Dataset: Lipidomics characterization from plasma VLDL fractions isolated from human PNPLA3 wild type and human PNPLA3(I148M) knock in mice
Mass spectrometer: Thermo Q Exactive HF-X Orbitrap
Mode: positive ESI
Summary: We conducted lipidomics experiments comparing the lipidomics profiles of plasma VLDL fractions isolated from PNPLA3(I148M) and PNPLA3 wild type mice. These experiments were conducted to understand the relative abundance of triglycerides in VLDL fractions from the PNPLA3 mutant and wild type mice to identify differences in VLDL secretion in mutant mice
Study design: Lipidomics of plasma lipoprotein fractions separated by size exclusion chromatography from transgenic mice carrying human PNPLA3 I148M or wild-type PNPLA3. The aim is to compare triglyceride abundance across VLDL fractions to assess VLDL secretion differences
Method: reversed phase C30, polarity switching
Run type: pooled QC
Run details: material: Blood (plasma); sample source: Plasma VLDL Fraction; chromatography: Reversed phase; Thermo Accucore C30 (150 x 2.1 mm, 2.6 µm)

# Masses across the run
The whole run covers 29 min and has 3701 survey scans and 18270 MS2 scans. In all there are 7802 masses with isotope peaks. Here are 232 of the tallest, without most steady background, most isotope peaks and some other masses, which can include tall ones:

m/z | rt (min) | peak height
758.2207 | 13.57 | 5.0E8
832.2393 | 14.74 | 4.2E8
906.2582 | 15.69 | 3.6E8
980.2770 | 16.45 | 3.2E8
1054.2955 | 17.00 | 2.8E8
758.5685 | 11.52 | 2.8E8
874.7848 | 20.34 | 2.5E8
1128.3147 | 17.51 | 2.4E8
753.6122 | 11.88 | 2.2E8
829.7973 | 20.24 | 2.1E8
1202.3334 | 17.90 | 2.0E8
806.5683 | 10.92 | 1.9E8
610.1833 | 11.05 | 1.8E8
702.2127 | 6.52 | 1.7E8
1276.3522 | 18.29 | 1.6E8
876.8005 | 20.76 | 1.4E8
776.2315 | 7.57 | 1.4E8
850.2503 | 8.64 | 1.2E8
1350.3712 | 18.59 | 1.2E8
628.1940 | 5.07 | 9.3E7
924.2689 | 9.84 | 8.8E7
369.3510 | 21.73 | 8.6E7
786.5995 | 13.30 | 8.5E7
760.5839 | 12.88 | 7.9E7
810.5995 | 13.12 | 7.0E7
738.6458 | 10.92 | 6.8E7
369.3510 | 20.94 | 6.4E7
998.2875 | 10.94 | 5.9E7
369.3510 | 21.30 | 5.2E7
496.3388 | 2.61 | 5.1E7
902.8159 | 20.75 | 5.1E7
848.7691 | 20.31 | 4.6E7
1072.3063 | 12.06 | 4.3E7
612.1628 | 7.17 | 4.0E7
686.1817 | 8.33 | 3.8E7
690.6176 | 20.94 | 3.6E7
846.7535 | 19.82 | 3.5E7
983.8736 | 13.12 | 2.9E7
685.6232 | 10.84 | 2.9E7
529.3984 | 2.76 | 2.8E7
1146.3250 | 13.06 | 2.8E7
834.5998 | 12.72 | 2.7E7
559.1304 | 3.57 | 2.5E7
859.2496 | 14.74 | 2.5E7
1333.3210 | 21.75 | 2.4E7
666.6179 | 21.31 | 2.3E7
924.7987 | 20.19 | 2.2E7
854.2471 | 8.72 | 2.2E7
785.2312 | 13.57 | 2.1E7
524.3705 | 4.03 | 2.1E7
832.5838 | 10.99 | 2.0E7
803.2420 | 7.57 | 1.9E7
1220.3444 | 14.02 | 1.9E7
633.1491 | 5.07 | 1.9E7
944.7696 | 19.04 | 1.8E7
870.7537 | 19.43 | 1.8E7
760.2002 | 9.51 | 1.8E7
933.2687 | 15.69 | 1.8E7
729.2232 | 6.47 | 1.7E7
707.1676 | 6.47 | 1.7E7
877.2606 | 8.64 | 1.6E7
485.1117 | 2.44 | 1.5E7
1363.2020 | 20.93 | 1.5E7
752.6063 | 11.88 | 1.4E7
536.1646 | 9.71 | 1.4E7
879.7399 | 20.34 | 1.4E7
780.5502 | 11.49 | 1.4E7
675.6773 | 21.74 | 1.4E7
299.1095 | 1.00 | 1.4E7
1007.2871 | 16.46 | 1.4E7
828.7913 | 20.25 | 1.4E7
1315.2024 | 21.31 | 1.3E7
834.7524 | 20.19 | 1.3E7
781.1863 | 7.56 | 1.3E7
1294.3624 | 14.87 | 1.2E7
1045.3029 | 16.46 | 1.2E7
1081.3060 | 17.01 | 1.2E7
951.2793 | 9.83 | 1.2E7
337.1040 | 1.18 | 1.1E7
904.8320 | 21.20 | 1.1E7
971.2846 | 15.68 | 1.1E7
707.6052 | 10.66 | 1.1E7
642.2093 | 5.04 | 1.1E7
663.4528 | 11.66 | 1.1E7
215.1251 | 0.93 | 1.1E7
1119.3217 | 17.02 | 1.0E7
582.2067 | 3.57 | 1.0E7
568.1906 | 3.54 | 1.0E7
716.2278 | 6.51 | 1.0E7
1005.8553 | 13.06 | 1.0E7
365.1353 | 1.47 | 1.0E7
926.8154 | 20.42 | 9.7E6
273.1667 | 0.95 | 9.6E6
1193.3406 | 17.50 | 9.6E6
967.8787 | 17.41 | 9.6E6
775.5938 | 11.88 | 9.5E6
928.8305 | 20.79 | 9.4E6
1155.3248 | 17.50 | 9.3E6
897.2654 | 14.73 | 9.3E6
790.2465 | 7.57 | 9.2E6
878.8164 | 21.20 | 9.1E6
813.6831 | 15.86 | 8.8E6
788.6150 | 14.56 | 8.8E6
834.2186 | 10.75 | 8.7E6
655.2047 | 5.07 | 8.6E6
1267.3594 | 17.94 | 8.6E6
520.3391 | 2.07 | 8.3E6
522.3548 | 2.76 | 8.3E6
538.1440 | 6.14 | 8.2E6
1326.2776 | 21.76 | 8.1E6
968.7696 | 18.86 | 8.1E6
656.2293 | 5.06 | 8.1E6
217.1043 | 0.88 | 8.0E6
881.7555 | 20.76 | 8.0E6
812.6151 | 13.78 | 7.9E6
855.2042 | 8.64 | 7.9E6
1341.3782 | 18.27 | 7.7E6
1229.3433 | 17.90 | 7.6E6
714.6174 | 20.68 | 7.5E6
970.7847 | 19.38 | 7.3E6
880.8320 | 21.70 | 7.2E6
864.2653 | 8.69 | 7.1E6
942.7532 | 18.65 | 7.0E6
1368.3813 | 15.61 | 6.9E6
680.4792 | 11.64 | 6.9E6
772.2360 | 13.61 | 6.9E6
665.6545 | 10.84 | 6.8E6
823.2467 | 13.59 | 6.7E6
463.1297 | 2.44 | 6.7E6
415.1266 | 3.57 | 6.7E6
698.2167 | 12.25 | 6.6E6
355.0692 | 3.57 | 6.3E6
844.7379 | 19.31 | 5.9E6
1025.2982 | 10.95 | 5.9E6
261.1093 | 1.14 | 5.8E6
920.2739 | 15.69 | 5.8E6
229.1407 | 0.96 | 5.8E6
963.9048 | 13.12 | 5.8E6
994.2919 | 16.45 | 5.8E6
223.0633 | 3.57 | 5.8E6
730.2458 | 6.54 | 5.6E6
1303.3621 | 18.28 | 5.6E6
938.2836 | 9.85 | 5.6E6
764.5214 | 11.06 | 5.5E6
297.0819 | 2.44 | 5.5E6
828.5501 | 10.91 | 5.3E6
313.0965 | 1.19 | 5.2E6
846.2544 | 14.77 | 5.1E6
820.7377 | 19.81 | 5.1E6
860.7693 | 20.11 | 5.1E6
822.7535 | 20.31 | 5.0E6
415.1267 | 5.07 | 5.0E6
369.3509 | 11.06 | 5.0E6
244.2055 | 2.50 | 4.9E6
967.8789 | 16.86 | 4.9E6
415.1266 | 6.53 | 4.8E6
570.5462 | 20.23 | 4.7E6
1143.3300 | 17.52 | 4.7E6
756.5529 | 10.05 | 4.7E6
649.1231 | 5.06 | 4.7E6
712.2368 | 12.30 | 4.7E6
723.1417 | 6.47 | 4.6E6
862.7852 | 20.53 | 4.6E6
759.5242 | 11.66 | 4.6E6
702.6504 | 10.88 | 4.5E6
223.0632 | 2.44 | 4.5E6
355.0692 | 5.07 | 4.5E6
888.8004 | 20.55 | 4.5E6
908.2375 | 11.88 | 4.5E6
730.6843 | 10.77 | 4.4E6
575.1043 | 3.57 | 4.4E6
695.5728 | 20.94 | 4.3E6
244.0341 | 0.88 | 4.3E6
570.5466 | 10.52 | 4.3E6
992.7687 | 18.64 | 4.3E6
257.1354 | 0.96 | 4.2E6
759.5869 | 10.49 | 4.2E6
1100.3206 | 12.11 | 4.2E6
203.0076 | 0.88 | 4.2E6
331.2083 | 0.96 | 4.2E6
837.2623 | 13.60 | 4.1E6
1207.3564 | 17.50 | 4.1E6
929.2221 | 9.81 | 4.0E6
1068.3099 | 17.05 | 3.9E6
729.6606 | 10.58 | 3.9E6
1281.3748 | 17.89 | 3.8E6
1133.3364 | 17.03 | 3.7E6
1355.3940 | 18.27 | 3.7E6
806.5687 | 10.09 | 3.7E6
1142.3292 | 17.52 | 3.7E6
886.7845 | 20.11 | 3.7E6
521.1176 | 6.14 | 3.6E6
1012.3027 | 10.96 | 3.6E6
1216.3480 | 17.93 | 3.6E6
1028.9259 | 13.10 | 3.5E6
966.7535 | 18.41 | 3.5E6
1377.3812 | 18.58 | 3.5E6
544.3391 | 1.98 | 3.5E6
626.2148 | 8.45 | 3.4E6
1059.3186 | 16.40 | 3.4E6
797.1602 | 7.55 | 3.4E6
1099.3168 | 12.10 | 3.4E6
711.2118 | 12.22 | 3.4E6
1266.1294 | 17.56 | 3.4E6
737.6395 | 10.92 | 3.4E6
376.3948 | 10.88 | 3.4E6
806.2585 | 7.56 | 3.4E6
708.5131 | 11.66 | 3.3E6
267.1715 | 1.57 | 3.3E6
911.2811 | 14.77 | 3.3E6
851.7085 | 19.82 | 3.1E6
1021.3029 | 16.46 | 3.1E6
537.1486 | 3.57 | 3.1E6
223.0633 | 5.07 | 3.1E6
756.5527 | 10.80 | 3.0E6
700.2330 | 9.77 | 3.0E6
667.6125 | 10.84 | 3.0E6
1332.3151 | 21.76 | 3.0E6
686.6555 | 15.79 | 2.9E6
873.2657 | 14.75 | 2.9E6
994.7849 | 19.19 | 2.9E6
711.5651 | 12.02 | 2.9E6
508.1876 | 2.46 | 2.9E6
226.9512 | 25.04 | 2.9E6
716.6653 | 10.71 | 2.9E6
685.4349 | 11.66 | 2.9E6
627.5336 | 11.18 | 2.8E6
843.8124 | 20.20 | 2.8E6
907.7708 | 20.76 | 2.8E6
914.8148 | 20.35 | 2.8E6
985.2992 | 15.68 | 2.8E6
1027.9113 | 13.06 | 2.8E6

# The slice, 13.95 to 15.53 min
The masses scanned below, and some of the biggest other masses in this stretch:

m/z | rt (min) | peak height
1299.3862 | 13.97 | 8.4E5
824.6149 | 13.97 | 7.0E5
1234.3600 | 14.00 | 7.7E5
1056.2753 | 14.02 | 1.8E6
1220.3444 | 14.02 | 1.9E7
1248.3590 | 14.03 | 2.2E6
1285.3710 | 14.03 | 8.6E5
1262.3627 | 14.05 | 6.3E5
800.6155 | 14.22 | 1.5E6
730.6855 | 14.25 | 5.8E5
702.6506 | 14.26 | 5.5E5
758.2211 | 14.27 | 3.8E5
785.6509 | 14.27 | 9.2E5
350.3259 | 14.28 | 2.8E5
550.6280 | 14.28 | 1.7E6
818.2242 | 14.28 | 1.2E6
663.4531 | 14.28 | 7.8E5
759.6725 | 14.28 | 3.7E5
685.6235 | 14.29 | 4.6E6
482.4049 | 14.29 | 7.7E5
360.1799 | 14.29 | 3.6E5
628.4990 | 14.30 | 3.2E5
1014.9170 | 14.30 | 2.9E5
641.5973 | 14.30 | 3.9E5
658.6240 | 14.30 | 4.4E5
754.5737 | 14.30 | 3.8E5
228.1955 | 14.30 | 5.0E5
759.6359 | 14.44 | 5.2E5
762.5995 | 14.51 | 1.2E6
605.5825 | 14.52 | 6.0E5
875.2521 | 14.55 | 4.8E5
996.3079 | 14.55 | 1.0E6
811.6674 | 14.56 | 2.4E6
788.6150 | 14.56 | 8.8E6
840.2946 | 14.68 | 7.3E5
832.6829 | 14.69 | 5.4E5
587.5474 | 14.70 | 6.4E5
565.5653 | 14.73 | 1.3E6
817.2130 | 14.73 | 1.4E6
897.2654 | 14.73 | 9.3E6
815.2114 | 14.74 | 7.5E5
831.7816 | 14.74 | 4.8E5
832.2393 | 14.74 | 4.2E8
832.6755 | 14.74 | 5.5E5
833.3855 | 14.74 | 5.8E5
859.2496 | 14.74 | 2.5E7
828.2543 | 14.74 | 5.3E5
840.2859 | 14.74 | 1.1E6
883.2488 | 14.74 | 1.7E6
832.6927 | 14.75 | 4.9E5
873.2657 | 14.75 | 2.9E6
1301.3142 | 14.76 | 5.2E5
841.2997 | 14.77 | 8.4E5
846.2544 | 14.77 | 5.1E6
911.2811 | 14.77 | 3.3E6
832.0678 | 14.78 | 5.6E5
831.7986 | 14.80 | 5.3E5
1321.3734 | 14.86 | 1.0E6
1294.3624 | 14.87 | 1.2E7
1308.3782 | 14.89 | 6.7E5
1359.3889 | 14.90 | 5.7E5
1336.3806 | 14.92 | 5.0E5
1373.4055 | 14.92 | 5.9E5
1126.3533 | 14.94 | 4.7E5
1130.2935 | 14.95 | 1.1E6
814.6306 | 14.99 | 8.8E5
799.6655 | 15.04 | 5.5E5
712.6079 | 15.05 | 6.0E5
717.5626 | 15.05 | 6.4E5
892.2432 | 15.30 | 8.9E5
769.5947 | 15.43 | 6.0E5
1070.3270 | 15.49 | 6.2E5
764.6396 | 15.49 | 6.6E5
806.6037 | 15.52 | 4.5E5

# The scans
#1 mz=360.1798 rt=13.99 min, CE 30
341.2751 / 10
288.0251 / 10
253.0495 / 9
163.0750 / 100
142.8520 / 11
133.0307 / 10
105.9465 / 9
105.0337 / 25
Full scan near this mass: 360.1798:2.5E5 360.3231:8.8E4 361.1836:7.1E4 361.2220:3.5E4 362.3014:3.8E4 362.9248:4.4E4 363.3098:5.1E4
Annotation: Tentative composition C20H26NO5+. Confidence 0.77.
Chance of each structure for C20H22O5 [M+NH4]+: Di(propylene glycol) dibenzoate, CC(COCC(C)OC(=O)c1ccccc1)OC(=O)c1ccccc1 23%; other 77%
Annotated peaks: 105.0337 C7H5O+; 163.0750 C10H11O2+

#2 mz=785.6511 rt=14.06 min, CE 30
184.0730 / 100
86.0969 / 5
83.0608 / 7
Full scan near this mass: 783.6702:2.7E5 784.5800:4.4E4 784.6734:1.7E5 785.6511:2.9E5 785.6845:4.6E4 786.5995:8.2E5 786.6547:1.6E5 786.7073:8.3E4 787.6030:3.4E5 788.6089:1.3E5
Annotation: Lipid: SM 40:2;O2 (C45H89N2O6P, [M+H]+). Sum composition; the individual chains are not resolved.
Annotated peaks: 83.0608 C4H7N2+; 86.0969 C5H12N+; 184.0730 C5H15NO4P+

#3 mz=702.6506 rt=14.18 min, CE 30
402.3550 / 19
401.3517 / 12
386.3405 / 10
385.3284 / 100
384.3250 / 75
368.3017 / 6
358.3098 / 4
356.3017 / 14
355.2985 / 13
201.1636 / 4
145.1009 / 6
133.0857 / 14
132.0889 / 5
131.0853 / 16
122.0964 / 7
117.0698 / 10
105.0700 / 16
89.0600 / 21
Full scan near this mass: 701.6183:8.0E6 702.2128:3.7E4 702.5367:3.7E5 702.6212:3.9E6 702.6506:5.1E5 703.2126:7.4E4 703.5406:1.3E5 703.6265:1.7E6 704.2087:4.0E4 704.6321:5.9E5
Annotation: Small ions: 145.1009 C11H13+, 133.0857 C6H13O3+, 131.0853 C10H11+, 122.0964 C8H12N+, 117.0698 C9H9+, 105.0700 C8H9+, 89.0600 C4H9O2+. No confident formula. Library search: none. The spectrum may be mixed.

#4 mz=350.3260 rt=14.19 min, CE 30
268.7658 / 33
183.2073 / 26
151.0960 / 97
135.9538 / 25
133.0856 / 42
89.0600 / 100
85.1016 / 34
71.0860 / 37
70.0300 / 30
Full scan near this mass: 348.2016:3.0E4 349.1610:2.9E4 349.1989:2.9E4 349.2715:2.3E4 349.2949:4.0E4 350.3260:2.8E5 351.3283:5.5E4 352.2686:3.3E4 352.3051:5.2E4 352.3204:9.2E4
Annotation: Tentatively 2-[2-(2-tridecoxyethoxy)ethoxy]ethanol, CCCCCCCCCCCCCOCCOCCOCCO or a related isomer (C19H40O4, [M+NH4]+). Confidence 0.69. Likely class: Organooxygen compounds.
Annotated peaks: 71.0860 C5H11+; 85.1016 C6H13+; 151.0960 C6H15O4+

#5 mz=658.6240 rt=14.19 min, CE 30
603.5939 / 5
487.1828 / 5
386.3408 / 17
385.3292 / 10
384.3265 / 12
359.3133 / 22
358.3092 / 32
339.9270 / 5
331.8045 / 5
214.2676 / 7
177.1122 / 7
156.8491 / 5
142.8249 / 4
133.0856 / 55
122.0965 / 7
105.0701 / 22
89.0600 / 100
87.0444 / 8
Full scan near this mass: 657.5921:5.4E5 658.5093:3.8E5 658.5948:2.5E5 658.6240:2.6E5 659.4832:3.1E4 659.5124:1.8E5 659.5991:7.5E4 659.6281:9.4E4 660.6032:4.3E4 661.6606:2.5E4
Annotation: Tentative composition C42H80N3O2+. Another ion of the same compound would help confirm this. Confidence 0.89. The spectrum may be mixed.
Annotated peaks: 87.0444 C4H7O2+; 105.0701 C8H9+; 122.0965 C8H12N+

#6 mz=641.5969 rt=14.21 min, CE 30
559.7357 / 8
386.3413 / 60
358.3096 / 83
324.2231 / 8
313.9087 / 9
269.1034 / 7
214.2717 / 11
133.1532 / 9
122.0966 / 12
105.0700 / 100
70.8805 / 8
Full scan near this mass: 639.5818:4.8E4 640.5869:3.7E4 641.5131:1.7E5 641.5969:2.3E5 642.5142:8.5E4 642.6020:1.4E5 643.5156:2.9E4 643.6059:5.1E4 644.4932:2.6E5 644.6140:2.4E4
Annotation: Ion C42H77N2O2+, likely [M+H]+ of C42H76N2O2; structure open. Confidence 0.89.
Chance of each structure for C42H76N2O2 [M+H]+: CCCCCCCCCCCCCCCCCC(=O)NCc1cccc(CNC(=O)CCCCCCCCCCCCCCC)c1 (in silico) 21%; other 79%
Annotated peaks: 105.0700 C8H9+; 122.0966 C8H12N+; 386.3413 C26H44NO+

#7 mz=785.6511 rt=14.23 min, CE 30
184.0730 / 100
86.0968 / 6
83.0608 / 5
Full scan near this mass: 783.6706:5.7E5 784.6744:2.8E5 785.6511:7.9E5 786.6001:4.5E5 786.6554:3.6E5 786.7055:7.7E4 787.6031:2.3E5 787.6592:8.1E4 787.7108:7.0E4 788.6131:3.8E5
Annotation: Fragments are those of a sphingomyelin. Mass fits SM 40:2;O2, C45H89N2O6P, as [M+H]+.
Annotated peaks: 83.0608 C4H7N2+; 86.0968 C5H12N+; 184.0730 C5H15NO4P+

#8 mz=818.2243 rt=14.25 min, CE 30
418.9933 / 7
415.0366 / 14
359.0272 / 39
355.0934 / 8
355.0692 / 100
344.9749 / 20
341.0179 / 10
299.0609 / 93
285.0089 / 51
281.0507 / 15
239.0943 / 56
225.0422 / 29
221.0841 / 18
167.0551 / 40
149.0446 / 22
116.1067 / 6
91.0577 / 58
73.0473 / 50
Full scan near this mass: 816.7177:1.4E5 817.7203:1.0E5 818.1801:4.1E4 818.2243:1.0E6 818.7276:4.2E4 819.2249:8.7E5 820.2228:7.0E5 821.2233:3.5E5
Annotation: Small ions: 149.0446 C5H9O5+, 116.1067 C6H14NO+. No confident formula. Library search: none.

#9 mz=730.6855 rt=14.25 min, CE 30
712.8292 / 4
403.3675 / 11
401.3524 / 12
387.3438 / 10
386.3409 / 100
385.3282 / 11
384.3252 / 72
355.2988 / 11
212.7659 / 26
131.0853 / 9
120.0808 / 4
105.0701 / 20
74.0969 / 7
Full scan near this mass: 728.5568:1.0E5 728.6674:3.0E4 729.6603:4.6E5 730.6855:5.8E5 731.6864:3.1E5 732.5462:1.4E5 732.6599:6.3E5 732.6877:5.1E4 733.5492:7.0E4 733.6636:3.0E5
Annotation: Small ions: 131.0853 C10H11+, 105.0701 C8H9+, 74.0969 C4H12N+. No confident formula. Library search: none.

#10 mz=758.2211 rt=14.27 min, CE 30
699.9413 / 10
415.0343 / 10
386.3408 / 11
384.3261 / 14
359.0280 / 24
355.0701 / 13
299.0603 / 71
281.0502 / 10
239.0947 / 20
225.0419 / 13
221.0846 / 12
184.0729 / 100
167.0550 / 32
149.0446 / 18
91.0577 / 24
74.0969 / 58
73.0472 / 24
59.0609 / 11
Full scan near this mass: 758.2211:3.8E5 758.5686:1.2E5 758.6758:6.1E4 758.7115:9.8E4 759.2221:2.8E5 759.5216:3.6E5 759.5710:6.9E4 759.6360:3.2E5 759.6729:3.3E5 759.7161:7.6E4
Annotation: Likely siloxane background ion. Confidence 0.95.

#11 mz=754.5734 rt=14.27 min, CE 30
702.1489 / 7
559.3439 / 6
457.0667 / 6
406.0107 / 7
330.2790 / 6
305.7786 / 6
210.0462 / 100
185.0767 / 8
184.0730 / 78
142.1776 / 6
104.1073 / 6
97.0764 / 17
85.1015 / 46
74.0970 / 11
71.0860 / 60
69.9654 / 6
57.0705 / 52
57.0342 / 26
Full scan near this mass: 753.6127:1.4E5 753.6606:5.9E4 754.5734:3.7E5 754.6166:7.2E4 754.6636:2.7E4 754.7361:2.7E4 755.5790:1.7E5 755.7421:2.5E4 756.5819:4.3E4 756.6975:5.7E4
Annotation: Tentative composition C43H81NO7P+. Confidence 0.74. Likely class: Glycerophospholipids.
Annotated peaks: 57.0342 C3H5O+; 57.0705 C4H9+; 71.0860 C5H11+; 74.0970 C4H12N+; 85.1015 C6H13+; 104.1073 C5H14NO+; 184.0730 C5H15NO4P+; 330.2790 C22H36NO+

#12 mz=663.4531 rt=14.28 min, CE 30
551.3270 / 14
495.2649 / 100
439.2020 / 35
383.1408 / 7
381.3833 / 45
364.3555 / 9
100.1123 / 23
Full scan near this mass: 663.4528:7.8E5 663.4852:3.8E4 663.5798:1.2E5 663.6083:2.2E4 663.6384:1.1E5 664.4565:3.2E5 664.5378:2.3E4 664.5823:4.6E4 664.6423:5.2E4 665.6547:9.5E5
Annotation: Tentative composition C42H64O4P+. A better scan would help confirm this.

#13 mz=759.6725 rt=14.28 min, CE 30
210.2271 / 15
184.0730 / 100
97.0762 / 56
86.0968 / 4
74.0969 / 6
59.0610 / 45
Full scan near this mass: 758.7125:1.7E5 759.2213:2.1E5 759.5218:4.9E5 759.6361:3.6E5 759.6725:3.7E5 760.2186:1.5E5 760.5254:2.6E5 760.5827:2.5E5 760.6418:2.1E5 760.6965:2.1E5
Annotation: Small ions: 97.0762 C5H9N2+, 74.0969 C4H12N+. No confident formula. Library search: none. The spectrum may be mixed.

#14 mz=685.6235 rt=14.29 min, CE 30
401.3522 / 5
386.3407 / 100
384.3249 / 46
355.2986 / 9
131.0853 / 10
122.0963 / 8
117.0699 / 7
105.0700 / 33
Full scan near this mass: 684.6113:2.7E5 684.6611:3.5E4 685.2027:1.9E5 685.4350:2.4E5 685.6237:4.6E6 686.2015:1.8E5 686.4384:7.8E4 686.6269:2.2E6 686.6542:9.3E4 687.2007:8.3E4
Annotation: Tentative composition C44H81N2O3+.

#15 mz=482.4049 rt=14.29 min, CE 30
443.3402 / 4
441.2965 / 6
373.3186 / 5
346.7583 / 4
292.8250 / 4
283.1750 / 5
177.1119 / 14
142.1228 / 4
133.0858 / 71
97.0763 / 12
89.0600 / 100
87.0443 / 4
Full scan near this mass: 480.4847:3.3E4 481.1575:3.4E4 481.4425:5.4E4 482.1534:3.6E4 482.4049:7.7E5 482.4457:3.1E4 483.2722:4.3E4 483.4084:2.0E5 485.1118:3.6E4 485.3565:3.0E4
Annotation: Ion C25H56NO7+, likely [M+NH4]+ of C25H52O7; structure open. Confidence 0.85. Likely class: Organooxygen compounds.
Chance of each structure for C25H52O7 [M+NH4]+: CCCCCCCCCCCCCOCCOCCOCCOCCOCCOCCO 27%; CCCCCCCCCCCC(C)OCCOCCOCCOCCOCCOCCO (in silico) 8%; other 65%
Annotated peaks: 87.0443 C4H7O2+; 283.1750 C12H27O7+

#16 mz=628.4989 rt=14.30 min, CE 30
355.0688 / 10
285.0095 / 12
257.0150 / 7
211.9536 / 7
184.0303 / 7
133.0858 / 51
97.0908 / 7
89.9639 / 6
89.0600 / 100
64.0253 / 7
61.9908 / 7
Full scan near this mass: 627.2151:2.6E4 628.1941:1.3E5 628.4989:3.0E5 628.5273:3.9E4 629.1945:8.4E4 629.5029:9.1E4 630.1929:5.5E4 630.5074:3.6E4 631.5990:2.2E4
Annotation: Ion C32H70NO10+, likely [M+NH4]+ of C32H66O10; structure open. Confidence 0.72.
Chance of each structure for C32H66O10 [M+NH4]+: CCCCCCCCCCCCCCOCCOCCOCCOCCOCCOCCOCCOCCOCCO 39%; CCCCCCCCOCCOCCOCCOCCOCCOCCOCCOCCOCCOCCCCCC 6%; CCCCCCCOCCOCCOCCOCCOCCOCCOCCOCCOCCOCCCCCCC 5%; other 50%
Annotated peaks: 89.0600 C4H9O2+; 133.0858 C6H13O3+

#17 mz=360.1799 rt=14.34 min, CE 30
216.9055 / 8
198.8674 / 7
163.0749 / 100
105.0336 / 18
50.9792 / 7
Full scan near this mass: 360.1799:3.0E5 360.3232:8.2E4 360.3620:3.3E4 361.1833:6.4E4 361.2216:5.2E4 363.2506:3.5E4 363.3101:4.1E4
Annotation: The ion is C20H26NO5+. Confidence 0.91.
Chance of each structure for C20H22O5 [M+NH4]+: Di(propylene glycol) dibenzoate, CC(COCC(C)OC(=O)c1ccccc1)OC(=O)c1ccccc1 36%; 2-(2-benzoyloxypropoxy)propyl benzoate, CC(COC(=O)c1ccccc1)OCC(C)OC(=O)c1ccccc1 4%; other 60%
Annotated peaks: 105.0336 C7H5O+; 163.0749 C10H11O2+

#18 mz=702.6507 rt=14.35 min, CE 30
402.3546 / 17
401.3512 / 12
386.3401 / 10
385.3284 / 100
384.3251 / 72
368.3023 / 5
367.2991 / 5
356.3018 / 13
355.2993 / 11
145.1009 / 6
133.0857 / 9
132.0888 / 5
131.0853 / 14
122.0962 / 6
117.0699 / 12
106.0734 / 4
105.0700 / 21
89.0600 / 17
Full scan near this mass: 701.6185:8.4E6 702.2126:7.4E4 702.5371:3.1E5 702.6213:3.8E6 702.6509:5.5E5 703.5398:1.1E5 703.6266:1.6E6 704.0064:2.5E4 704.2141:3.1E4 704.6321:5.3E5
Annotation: Small ions: 145.1009 C11H13+, 133.0857 C6H13O3+, 131.0853 C10H11+, 122.0962 C8H12N+, 117.0699 C9H9+, 105.0700 C8H9+, 89.0600 C4H9O2+. No confident formula. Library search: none. The spectrum may be mixed.

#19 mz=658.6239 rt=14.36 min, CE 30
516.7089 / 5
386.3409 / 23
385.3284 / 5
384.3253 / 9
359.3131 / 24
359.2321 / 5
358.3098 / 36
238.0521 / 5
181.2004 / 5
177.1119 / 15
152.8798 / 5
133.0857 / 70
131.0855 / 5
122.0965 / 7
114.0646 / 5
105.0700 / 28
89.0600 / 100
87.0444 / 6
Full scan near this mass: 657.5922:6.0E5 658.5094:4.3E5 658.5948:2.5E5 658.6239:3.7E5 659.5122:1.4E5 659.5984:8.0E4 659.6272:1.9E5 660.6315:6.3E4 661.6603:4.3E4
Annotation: Tentative composition C42H80N3O2+. Another ion of the same compound would help confirm this. Confidence 0.89. The spectrum may be mixed.
Annotated peaks: 87.0444 C4H7O2+; 105.0700 C8H9+; 122.0965 C8H12N+; 131.0855 C10H11+; 358.3098 C24H40NO+; 386.3409 C26H44NO+

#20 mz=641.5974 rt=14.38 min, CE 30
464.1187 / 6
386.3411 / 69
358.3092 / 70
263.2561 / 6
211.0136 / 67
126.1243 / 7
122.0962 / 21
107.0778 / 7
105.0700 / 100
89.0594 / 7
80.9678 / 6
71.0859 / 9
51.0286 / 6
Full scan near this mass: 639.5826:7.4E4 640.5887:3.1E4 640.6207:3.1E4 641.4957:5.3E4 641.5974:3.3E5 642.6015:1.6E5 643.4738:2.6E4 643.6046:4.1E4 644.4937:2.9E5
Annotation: Ion C42H77N2O2+, likely [M+H]+ of C42H76N2O2; structure open. Confidence 0.87.
Chance of each structure for C42H76N2O2 [M+H]+: CCCCCCCCCCCCCCCCCC(=O)NCc1cccc(CNC(=O)CCCCCCCCCCCCCCC)c1 (in silico) 21%; other 79%
Annotated peaks: 71.0859 C5H11+; 105.0700 C8H9+; 122.0962 C8H12N+; 386.3411 C26H44NO+

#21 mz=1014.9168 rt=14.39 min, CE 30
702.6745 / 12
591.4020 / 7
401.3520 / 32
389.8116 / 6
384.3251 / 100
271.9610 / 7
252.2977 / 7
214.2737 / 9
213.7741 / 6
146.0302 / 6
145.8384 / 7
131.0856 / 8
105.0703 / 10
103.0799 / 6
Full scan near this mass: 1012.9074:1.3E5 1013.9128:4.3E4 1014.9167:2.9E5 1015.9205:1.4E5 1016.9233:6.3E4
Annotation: Small ions: 131.0856 C10H11+, 105.0703 C8H9+. No confident formula. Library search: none.

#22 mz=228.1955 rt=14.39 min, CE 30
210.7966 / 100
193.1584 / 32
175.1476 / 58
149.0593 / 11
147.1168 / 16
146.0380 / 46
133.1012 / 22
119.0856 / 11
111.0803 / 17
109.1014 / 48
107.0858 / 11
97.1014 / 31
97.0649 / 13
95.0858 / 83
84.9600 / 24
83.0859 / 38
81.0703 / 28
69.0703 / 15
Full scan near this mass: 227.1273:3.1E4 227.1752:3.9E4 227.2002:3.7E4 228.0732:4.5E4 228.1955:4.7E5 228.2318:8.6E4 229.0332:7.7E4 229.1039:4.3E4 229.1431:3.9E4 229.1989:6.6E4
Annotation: The ion is C13H26NO2+. Confidence 1.00.
Annotated peaks: 69.0703 C5H9+; 81.0703 C6H9+; 83.0859 C6H11+; 95.0858 C7H11+; 97.0649 C6H9O+; 97.1014 C7H13+; 107.0858 C8H11+; 109.1014 C8H13+; 111.0803 C7H11O+; 119.0856 C9H11+; 133.1012 C10H13+; 147.1168 C11H15+; 175.1476 C13H19+; 193.1584 C13H21O+

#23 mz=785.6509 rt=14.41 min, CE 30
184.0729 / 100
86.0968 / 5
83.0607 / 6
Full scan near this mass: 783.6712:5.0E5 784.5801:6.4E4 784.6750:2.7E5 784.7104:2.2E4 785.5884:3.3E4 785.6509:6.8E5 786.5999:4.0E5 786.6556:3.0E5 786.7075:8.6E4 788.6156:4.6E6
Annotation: Lipid: SM 40:2;O2 (C45H89N2O6P, [M+H]+).
Annotated peaks: 83.0607 C4H7N2+; 86.0968 C5H12N+; 184.0729 C5H15NO4P+

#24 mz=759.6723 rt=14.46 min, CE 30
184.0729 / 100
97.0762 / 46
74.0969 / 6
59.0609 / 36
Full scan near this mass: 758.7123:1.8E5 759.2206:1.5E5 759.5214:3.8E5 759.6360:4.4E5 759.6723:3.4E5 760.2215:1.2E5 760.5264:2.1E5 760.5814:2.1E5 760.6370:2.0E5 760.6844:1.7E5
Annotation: Small ions: 97.0762 C5H9N2+, 74.0969 C4H12N+, 59.0609 C2H7N2+. Ranked ion formulas (unconfirmed): C44H92N2O5P+, score 0.21. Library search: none. The spectrum may be mixed.

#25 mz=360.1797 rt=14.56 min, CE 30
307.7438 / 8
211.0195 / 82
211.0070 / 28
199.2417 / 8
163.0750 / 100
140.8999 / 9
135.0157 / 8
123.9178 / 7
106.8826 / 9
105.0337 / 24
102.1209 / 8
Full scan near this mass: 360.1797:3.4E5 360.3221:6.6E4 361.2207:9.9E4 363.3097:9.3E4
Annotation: Tentative composition C20H26NO5+. Confidence 0.58.
Chance of each structure for C20H22O5 [M+NH4]+: Di(propylene glycol) dibenzoate, CC(COCC(C)OC(=O)c1ccccc1)OC(=O)c1ccccc1 23%; other 77%
Annotated peaks: 105.0337 C7H5O+; 163.0750 C10H11O2+

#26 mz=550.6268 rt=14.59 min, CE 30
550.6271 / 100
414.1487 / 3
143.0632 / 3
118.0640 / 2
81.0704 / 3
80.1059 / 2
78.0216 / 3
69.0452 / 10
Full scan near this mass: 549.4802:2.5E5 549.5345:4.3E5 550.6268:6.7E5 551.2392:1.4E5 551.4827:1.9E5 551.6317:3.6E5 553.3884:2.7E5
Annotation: Small ions: 81.0704 C6H9+, 69.0452 C3H5N2+. No confident formula. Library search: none.

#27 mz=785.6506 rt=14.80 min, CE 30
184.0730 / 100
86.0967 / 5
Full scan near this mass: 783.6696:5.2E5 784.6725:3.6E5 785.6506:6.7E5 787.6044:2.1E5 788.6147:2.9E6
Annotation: Fragments are those of a sphingomyelin. Mass fits SM 40:2;O2, C45H89N2O6P, as [M+H]+. Only the total of carbons and double bonds is known.
Annotated peaks: 86.0967 C5H12N+; 184.0730 C5H15NO4P+

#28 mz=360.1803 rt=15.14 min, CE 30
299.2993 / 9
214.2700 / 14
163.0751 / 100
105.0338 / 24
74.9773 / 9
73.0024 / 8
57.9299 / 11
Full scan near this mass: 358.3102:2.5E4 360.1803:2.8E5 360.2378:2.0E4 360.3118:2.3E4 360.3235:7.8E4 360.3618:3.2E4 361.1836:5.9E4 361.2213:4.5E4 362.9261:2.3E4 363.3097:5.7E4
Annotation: Tentative composition C20H26NO5+. Confidence 0.82.
Chance of each structure for C20H22O5 [M+NH4]+: Di(propylene glycol) dibenzoate, CC(COCC(C)OC(=O)c1ccccc1)OC(=O)c1ccccc1 27%; other 73%
Annotated peaks: 105.0338 C7H5O+; 163.0751 C10H11O2+

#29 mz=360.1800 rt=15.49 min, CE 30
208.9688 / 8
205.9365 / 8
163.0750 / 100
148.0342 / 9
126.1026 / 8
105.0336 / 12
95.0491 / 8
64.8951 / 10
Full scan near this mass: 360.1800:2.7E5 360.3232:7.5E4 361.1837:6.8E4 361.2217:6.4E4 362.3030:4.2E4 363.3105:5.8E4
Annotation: Tentative composition C20H26NO5+. Confidence 0.72.
Chance of each structure for C20H22O5 [M+NH4]+: Di(propylene glycol) dibenzoate, CC(COCC(C)OC(=O)c1ccccc1)OC(=O)c1ccccc1 49%; 2-(2-benzoyloxypropoxy)propyl benzoate, CC(COC(=O)c1ccccc1)OCC(C)OC(=O)c1ccccc1 4%; other 47%
Annotated peaks: 95.0491 C6H7O+; 105.0336 C7H5O+; 163.0750 C10H11O2+

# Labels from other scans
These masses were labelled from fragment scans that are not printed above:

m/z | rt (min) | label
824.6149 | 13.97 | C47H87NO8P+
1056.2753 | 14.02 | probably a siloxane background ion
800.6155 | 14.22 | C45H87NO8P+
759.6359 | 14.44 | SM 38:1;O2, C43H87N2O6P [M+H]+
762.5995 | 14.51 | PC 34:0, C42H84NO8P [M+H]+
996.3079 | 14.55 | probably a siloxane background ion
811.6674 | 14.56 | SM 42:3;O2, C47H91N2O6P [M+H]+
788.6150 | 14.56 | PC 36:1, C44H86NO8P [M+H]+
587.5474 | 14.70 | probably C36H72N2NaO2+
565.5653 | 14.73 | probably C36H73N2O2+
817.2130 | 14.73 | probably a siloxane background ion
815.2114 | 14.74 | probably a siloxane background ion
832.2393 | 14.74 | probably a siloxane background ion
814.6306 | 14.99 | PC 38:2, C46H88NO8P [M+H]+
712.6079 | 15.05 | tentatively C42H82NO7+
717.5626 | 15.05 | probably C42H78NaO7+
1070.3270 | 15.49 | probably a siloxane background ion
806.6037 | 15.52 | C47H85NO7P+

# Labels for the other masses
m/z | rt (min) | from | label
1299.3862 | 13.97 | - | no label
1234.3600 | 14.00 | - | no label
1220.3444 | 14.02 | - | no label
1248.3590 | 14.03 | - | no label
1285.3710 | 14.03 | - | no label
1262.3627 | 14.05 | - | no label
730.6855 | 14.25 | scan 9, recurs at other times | no label (perhaps background, or a peak's tail)
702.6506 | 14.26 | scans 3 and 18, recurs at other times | no label (perhaps background, or a peak's tail)
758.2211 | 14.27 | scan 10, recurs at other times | probably a siloxane background ion (perhaps background, or a peak's tail)
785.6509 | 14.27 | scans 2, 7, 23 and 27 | SM 40:2;O2, C45H89N2O6P [M+H]+
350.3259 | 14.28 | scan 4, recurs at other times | tentatively 2-[2-(2-tridecoxyethoxy)ethoxy]ethanol or an isomer, C19H40O4 [M+NH4]+, usually a lab contaminant (perhaps background, or a peak's tail)
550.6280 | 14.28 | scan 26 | no label
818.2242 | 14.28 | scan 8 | no label
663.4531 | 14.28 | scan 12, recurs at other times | tentatively C42H64O4P+ (perhaps background, or a peak's tail)
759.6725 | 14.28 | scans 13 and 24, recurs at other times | no label (perhaps background, or a peak's tail)
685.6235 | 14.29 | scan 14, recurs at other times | tentatively C44H81N2O3+ (perhaps background, or a peak's tail)
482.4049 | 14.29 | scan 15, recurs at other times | probably C25H52O7 [M+NH4]+ (perhaps background, or a peak's tail)
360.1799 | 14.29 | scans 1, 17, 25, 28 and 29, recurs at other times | tentatively C20H26NO5+ (perhaps background, or a peak's tail)
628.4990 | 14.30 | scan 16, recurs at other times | probably C32H66O10 [M+NH4]+ (perhaps background, or a peak's tail)
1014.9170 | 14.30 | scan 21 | no label
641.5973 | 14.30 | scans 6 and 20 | probably C42H76N2O2 [M+H]+
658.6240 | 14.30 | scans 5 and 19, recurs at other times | tentatively C42H80N3O2+ (the spectrum may be mixed) (perhaps background, or a peak's tail)
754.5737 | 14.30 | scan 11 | tentatively C43H81NO7P+
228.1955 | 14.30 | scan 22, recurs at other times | C13H26NO2+ (perhaps background, or a peak's tail)
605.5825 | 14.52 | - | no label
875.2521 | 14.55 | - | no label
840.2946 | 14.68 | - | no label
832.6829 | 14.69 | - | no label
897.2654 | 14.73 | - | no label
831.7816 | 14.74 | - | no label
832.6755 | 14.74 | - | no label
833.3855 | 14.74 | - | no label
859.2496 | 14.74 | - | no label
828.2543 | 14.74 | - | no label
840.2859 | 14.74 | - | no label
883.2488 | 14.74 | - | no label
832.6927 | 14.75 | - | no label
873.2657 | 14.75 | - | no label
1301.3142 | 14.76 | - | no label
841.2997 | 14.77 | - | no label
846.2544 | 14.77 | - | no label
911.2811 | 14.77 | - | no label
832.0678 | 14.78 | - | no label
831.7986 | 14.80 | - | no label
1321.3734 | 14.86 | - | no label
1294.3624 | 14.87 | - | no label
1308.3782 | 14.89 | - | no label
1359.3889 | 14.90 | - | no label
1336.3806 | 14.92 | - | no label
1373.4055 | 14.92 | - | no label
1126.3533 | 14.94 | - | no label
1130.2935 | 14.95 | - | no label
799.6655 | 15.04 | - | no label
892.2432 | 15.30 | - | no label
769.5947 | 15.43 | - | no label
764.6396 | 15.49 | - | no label